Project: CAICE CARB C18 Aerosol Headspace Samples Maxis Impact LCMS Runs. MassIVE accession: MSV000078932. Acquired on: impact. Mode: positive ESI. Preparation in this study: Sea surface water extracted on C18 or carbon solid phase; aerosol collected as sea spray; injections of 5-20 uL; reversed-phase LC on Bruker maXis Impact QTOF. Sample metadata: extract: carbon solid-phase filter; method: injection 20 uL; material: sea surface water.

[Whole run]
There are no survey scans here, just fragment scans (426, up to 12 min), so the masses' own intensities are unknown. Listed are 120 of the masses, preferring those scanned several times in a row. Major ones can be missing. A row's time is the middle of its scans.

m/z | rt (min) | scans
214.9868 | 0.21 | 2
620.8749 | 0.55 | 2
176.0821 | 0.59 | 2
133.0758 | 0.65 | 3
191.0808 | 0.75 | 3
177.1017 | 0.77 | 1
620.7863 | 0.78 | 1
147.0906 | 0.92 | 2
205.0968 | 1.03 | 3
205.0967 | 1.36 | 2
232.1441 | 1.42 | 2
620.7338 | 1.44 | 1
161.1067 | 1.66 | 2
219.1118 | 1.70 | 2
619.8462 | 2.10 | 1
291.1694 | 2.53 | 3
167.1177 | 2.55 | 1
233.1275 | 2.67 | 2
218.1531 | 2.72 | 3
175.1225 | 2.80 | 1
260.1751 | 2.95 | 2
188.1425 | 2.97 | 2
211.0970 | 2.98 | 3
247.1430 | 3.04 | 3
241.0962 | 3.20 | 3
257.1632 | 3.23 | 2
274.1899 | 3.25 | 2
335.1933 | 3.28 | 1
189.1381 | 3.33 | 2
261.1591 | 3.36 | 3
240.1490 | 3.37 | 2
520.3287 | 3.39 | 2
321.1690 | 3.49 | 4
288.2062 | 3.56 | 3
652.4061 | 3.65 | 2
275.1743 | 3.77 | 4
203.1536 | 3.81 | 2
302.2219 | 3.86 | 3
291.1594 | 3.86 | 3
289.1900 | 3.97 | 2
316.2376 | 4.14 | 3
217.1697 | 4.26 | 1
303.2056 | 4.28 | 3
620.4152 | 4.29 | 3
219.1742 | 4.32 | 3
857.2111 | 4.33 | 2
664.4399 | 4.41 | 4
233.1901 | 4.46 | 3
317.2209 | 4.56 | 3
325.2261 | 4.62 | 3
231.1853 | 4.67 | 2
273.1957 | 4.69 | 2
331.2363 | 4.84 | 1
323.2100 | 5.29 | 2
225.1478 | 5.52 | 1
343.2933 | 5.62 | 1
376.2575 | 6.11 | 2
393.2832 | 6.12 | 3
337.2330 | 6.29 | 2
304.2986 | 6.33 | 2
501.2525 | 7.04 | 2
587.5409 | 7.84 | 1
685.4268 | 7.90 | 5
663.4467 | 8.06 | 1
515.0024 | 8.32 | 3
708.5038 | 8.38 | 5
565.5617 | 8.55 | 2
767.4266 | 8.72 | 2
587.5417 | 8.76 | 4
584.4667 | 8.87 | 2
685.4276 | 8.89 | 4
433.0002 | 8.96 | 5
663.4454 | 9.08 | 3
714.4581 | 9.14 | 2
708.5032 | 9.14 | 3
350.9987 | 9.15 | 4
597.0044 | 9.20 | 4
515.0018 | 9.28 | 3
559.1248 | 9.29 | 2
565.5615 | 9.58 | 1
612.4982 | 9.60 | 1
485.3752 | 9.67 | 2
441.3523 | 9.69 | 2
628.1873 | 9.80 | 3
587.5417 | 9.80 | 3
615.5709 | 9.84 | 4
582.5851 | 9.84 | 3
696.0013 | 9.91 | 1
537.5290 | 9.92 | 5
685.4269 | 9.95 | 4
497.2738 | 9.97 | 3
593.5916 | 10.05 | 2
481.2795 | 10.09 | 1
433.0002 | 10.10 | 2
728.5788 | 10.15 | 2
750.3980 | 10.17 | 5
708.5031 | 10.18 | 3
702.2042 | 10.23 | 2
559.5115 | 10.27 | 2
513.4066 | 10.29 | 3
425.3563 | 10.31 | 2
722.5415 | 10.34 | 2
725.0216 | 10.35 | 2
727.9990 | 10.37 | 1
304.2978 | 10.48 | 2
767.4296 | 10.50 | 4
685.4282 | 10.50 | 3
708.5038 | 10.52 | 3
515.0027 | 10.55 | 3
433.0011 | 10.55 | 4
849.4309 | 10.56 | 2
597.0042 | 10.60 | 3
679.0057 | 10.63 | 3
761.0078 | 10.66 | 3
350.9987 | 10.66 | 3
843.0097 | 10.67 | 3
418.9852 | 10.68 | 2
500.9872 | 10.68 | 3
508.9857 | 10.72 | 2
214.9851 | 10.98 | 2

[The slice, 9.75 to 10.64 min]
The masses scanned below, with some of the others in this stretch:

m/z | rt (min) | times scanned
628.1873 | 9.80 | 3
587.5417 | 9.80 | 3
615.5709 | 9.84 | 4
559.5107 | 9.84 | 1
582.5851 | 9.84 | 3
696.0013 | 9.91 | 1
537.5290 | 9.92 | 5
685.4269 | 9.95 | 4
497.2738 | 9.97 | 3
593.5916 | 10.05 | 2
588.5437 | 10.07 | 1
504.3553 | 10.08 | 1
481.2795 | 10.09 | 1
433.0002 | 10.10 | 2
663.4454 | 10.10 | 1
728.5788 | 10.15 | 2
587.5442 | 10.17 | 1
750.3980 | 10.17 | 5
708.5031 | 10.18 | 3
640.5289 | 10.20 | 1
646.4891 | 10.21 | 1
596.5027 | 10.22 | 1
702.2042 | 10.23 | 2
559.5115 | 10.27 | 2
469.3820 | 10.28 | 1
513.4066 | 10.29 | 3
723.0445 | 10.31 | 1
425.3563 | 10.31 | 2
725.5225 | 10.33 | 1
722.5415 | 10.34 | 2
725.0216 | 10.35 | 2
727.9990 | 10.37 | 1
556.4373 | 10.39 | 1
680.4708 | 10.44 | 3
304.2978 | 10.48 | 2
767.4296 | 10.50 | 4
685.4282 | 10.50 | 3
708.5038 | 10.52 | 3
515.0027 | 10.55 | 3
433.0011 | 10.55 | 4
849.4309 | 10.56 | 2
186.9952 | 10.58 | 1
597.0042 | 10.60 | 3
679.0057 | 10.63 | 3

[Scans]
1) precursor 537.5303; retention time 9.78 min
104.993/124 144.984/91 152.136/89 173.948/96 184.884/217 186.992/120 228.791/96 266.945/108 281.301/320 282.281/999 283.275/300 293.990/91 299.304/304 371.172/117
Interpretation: Tentative composition C34H69N2O2+.
Peaks: 299.304: C18H39N2O+; 283.275: C17H35N2O+; 282.281: C18H36NO+
Possible structures for C34H68N2O2 [M+H]+ (probability): N-[2-(hexadecanoylamino)ethyl]hexadecanamide, CCCCCCCCCCCCCCCC(=O)NCCNC(=O)CCCCCCCCCCCCCCC (0.38); 2-hexyl-N-[2-(2-hexyldecanoylamino)ethyl]decanamide, CCCCCCCCC(CCCCCC)C(=O)NCCNC(=O)C(CCCCCC)CCCCCCCC (0.04); not listed (0.58)

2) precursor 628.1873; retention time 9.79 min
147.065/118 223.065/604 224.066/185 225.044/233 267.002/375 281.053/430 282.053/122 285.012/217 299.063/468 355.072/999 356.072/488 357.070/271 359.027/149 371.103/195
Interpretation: Precursor ion composition C27H34NO16+; no structure assigned.
Peaks: 147.065: C6H11O4+

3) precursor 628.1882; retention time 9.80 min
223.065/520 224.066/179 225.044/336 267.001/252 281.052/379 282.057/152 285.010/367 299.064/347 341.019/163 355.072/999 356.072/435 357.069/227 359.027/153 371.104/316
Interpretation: Level 4: C27H34NO16+.
Peaks: 357.069: C11H17O13+; 285.010: C7H9O12+; 281.052: C9H13O10+

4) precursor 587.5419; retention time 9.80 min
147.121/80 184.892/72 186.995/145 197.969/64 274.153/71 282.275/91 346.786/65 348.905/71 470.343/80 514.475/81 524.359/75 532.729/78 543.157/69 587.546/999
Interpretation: Tentative composition C36H72N2NaO2+. Another ion of the same compound would help confirm this.

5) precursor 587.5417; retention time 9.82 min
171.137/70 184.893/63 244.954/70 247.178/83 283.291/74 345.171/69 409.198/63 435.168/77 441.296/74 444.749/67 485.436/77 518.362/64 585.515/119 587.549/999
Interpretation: Tentative composition C36H72N2NaO2+. Another ion of the same compound would help confirm this.

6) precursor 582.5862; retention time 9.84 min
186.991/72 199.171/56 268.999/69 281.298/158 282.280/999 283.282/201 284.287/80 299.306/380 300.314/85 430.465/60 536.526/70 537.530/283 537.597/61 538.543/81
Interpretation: Tentatively N-[2-(hexadecanoylamino)ethyl]octadecanamide, CCCCCCCCCCCCCCCCCC(=O)NCCNC(=O)CCCCCCCCCCCCCCC or a related isomer (C36H72N2O2, [M+NH4]+). A better scan would help confirm this.
Peaks: 537.530: C34H69N2O2+ (C2H7N lost); 299.306: C18H39N2O+; 282.280: C18H36NO+; 281.298: C18H37N2+; 199.171: C12H23O2+

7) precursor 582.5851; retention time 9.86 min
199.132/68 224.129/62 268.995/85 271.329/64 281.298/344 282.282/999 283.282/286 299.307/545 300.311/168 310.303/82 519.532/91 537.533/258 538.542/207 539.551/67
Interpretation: Tentative composition C36H76N3O2+. A better scan would help confirm this.
Peaks: 539.551: C34H71N2O2+ (C2H5N lost); 537.533: C34H69N2O2+ (C2H7N lost); 299.307: C18H39N2O+; 282.282: C18H36NO+; 281.298: C18H37N2+
Possible structures for C36H72N2O2 [M+NH4]+ (probability): N-[2-(hexadecanoylamino)ethyl]octadecanamide, CCCCCCCCCCCCCCCCCC(=O)NCCNC(=O)CCCCCCCCCCCCCCC (0.30); not listed (0.70)

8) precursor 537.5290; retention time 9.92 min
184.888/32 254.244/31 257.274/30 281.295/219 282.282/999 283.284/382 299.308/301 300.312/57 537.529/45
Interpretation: Tentatively N-[2-(hexadecanoylamino)ethyl]hexadecanamide, CCCCCCCCCCCCCCCC(=O)NCCNC(=O)CCCCCCCCCCCCCCC or a related isomer (C34H68N2O2, [M+H]+). Class: Fatty Acyls.
Peaks: 537.529: C34H69N2O2+ (precursor); 299.308: C18H39N2O+; 282.282: C18H36NO+; 281.295: C18H37N2+

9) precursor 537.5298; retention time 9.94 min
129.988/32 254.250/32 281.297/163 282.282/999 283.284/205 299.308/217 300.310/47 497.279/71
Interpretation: Tentatively N-[2-(hexadecanoylamino)ethyl]hexadecanamide, CCCCCCCCCCCCCCCC(=O)NCCNC(=O)CCCCCCCCCCCCCCC or a related isomer (C34H68N2O2, [M+H]+). Class: Fatty Acyls.
Peaks: 299.308: C18H39N2O+; 282.282: C18H36NO+; 281.297: C18H37N2+

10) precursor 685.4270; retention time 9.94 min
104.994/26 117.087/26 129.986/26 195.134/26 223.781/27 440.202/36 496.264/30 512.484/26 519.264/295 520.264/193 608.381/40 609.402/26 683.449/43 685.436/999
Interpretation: Tentative composition C42H63NaO4P+. Another ion of the same compound would help confirm this.

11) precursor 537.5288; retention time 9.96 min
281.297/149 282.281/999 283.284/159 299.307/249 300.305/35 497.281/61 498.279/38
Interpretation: Tentatively N-[2-(hexadecanoylamino)ethyl]hexadecanamide, CCCCCCCCCCCCCCCC(=O)NCCNC(=O)CCCCCCCCCCCCCCC or a related isomer (C34H68N2O2, [M+H]+). Class: Fatty Acyls.
Peaks: 299.307: C18H39N2O+; 282.281: C18H36NO+; 281.297: C18H37N2+

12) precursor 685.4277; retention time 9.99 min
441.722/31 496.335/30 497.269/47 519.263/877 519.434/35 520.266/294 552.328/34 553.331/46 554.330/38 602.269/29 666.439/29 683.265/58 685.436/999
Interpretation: Tentative composition C42H63NaO4P+. Another ion of the same compound would help confirm this.

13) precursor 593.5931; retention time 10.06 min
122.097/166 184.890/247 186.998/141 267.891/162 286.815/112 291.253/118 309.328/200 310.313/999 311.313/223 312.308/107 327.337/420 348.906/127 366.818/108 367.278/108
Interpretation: Tentative composition C38H77N2O2+.
Peaks: 327.337: C20H43N2O+; 310.313: C20H40NO+; 309.328: C20H41N2+; 122.097: C8H12N+
Possible structures for C38H76N2O2 [M+H]+ (probability): CCCCCCCCCCCCCCCCCC(=O)NCCNC(=O)CCCCCCCCCCCCCCCCC (0.38); CC(C)CCCCCCCCCCCCCCC(=O)NCCNC(=O)CCCCCCCCCCCCCCC(C)C (0.13); not listed (0.49)

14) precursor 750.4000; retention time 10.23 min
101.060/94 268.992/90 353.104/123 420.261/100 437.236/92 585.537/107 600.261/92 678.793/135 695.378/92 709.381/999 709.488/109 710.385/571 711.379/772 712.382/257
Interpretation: Tentative formulas, best first: C46H56NO8+, score 0.17; C39H60NO13+, score 0.12.

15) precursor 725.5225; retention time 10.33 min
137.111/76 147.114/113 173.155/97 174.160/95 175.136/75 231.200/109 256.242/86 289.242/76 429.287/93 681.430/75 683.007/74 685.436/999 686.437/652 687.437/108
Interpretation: Small ions: 174.160 C8H20N3O+.

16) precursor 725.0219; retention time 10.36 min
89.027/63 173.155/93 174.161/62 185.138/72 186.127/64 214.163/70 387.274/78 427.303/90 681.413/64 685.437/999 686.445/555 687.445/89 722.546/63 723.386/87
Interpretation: Small ions: 174.161 C8H20N3O+.

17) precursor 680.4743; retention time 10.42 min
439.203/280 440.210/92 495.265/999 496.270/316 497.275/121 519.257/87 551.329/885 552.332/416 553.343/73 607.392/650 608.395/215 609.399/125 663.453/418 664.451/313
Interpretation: Tentative composition C42H67NO4P+.
Peaks: 664.451: C41H63NO4P+ (CH4 lost); 663.453: C42H64O4P+ (NH3 lost); 607.392: C38H56O4P+ (C4H11N lost); 553.343: C34H50O4P+; 551.329: C34H48O4P+; 495.265: C30H40O4P+; 439.203: C26H32O4P+

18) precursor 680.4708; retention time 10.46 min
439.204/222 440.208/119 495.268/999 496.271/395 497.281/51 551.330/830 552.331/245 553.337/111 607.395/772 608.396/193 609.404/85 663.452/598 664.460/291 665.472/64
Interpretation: [M+NH4]+ of C42H63O4P, probably Tris(2,4-di-tert-butylphenyl)phosphate, CC(C)(C)c1ccc(OP(=O)(Oc2ccc(C(C)(C)C)cc2C(C)(C)C)Oc2ccc(C(C)(C)C)cc2C(C)(C)C)c(C(C)(C)C)c1.
Peaks: 663.452: C42H64O4P+ (NH3 lost); 609.404: C38H58O4P+ (C4H9N lost); 607.395: C38H56O4P+ (C4H11N lost); 551.330: C34H48O4P+; 497.281: C30H42O4P+; 495.268: C30H40O4P+; 439.204: C26H32O4P+
Possible structures for C42H63O4P [M+NH4]+ (probability): Tris(2,4-di-tert-butylphenyl)phosphate, CC(C)(C)c1ccc(OP(=O)(Oc2ccc(C(C)(C)C)cc2C(C)(C)C)Oc2ccc(C(C)(C)C)cc2C(C)(C)C)c(C(C)(C)C)c1 (0.73); not listed (0.27)

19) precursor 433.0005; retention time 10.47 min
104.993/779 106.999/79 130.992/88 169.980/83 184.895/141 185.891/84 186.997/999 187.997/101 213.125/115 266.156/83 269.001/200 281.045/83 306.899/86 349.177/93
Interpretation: Reads as salt cluster ion (C10H15O10Na6+). A better scan would help confirm this.

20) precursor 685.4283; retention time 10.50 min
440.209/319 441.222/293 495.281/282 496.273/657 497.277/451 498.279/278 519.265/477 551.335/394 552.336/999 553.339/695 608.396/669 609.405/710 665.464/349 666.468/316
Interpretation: Tentative composition C42H63NaO4P+. Another ion of the same compound would help confirm this.
Peaks: 441.222: C26H34O4P+

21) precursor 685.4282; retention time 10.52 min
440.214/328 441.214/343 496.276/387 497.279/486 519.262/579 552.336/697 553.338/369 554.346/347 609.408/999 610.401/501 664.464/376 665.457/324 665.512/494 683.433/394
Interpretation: [M+Na]+ of C42H63O4P, probably Tris(2,4-di-tert-butylphenyl)phosphate, CC(C)(C)c1ccc(OP(=O)(Oc2ccc(C(C)(C)C)cc2C(C)(C)C)Oc2ccc(C(C)(C)C)cc2C(C)(C)C)c(C(C)(C)C)c1. Another ion of the same compound would help confirm this.

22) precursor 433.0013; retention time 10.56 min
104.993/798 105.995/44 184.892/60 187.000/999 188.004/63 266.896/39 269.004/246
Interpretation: Reads as salt cluster ion (C10H15O10Na6+).

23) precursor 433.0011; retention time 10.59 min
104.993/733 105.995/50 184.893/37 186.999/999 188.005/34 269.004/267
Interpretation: Reads as salt cluster ion (C10H15O10Na6+).

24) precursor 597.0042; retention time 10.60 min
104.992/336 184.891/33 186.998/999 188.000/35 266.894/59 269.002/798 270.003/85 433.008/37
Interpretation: Reads as salt cluster ion (C14H21O14Na8+). A better scan would help confirm this.

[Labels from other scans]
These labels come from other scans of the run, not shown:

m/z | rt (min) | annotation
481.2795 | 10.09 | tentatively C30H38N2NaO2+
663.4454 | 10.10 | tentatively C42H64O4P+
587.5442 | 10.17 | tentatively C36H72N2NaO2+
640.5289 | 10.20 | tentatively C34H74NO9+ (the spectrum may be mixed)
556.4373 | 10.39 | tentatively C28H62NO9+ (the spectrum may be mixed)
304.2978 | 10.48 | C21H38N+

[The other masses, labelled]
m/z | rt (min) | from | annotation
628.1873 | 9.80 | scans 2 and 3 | C27H34NO16+
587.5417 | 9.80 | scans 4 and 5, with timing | probably [M+Na]+ of the molecule that gives 582.5851 (tentatively N-[2-(hexadecanoylamino)ethyl]octadecanamide or an isomer), usually a lab contaminant
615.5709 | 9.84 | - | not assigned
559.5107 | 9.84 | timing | probably [M+Na]+ of the molecule that gives 537.5290 (tentatively N-[2-(hexadecanoylamino)ethyl]hexadecanamide or an isomer), usually a lab contaminant
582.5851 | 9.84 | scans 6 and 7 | tentatively N-[2-(hexadecanoylamino)ethyl]octadecanamide or an isomer, C36H72N2O2 [M+NH4]+, usually a lab contaminant
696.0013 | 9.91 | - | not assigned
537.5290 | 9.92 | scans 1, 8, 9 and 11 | tentatively N-[2-(hexadecanoylamino)ethyl]hexadecanamide or an isomer, C34H68N2O2 [M+H]+, usually a lab contaminant
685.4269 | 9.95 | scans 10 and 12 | tentatively C42H63NaO4P+
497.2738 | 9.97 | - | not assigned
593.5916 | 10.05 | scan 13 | tentatively C38H77N2O2+
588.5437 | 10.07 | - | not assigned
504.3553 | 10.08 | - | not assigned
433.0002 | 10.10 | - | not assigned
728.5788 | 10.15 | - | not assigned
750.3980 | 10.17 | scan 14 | not assigned
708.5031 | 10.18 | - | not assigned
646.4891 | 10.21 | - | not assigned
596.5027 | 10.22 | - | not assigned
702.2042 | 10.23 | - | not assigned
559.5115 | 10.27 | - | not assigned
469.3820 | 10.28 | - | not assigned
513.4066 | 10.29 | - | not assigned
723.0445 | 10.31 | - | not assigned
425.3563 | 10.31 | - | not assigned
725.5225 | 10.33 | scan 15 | not assigned
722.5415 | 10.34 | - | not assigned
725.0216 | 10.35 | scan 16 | not assigned
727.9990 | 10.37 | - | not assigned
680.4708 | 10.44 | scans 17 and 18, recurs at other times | likely Tris(2,4-di-tert-butylphenyl)phosphate, C42H63O4P [M+NH4]+, usually a lab contaminant (perhaps background, or a peak's tail)
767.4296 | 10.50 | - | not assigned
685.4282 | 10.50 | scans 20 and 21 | likely Tris(2,4-di-tert-butylphenyl)phosphate, C42H63O4P [M+Na]+, usually a lab contaminant
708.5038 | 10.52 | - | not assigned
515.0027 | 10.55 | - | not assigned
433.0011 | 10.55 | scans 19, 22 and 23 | probably a salt cluster ion
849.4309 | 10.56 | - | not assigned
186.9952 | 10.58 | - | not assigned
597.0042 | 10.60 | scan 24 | probably a salt cluster ion
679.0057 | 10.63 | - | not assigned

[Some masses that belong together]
- At 9.84 min, 2 masses probably come from one molecule, tentatively N-[2-(hexadecanoylamino)ethyl]octadecanamide or an isomer (C36H72N2O2), usually a lab contaminant: 582.5851 [M+NH4]+ and 587.5417 [M+Na]+.
- At 9.92 min, 2 masses probably come from one molecule, tentatively N-[2-(hexadecanoylamino)ethyl]hexadecanamide or an isomer (C34H68N2O2), usually a lab contaminant: 537.5290 [M+H]+ and 559.5107 [M+Na]+.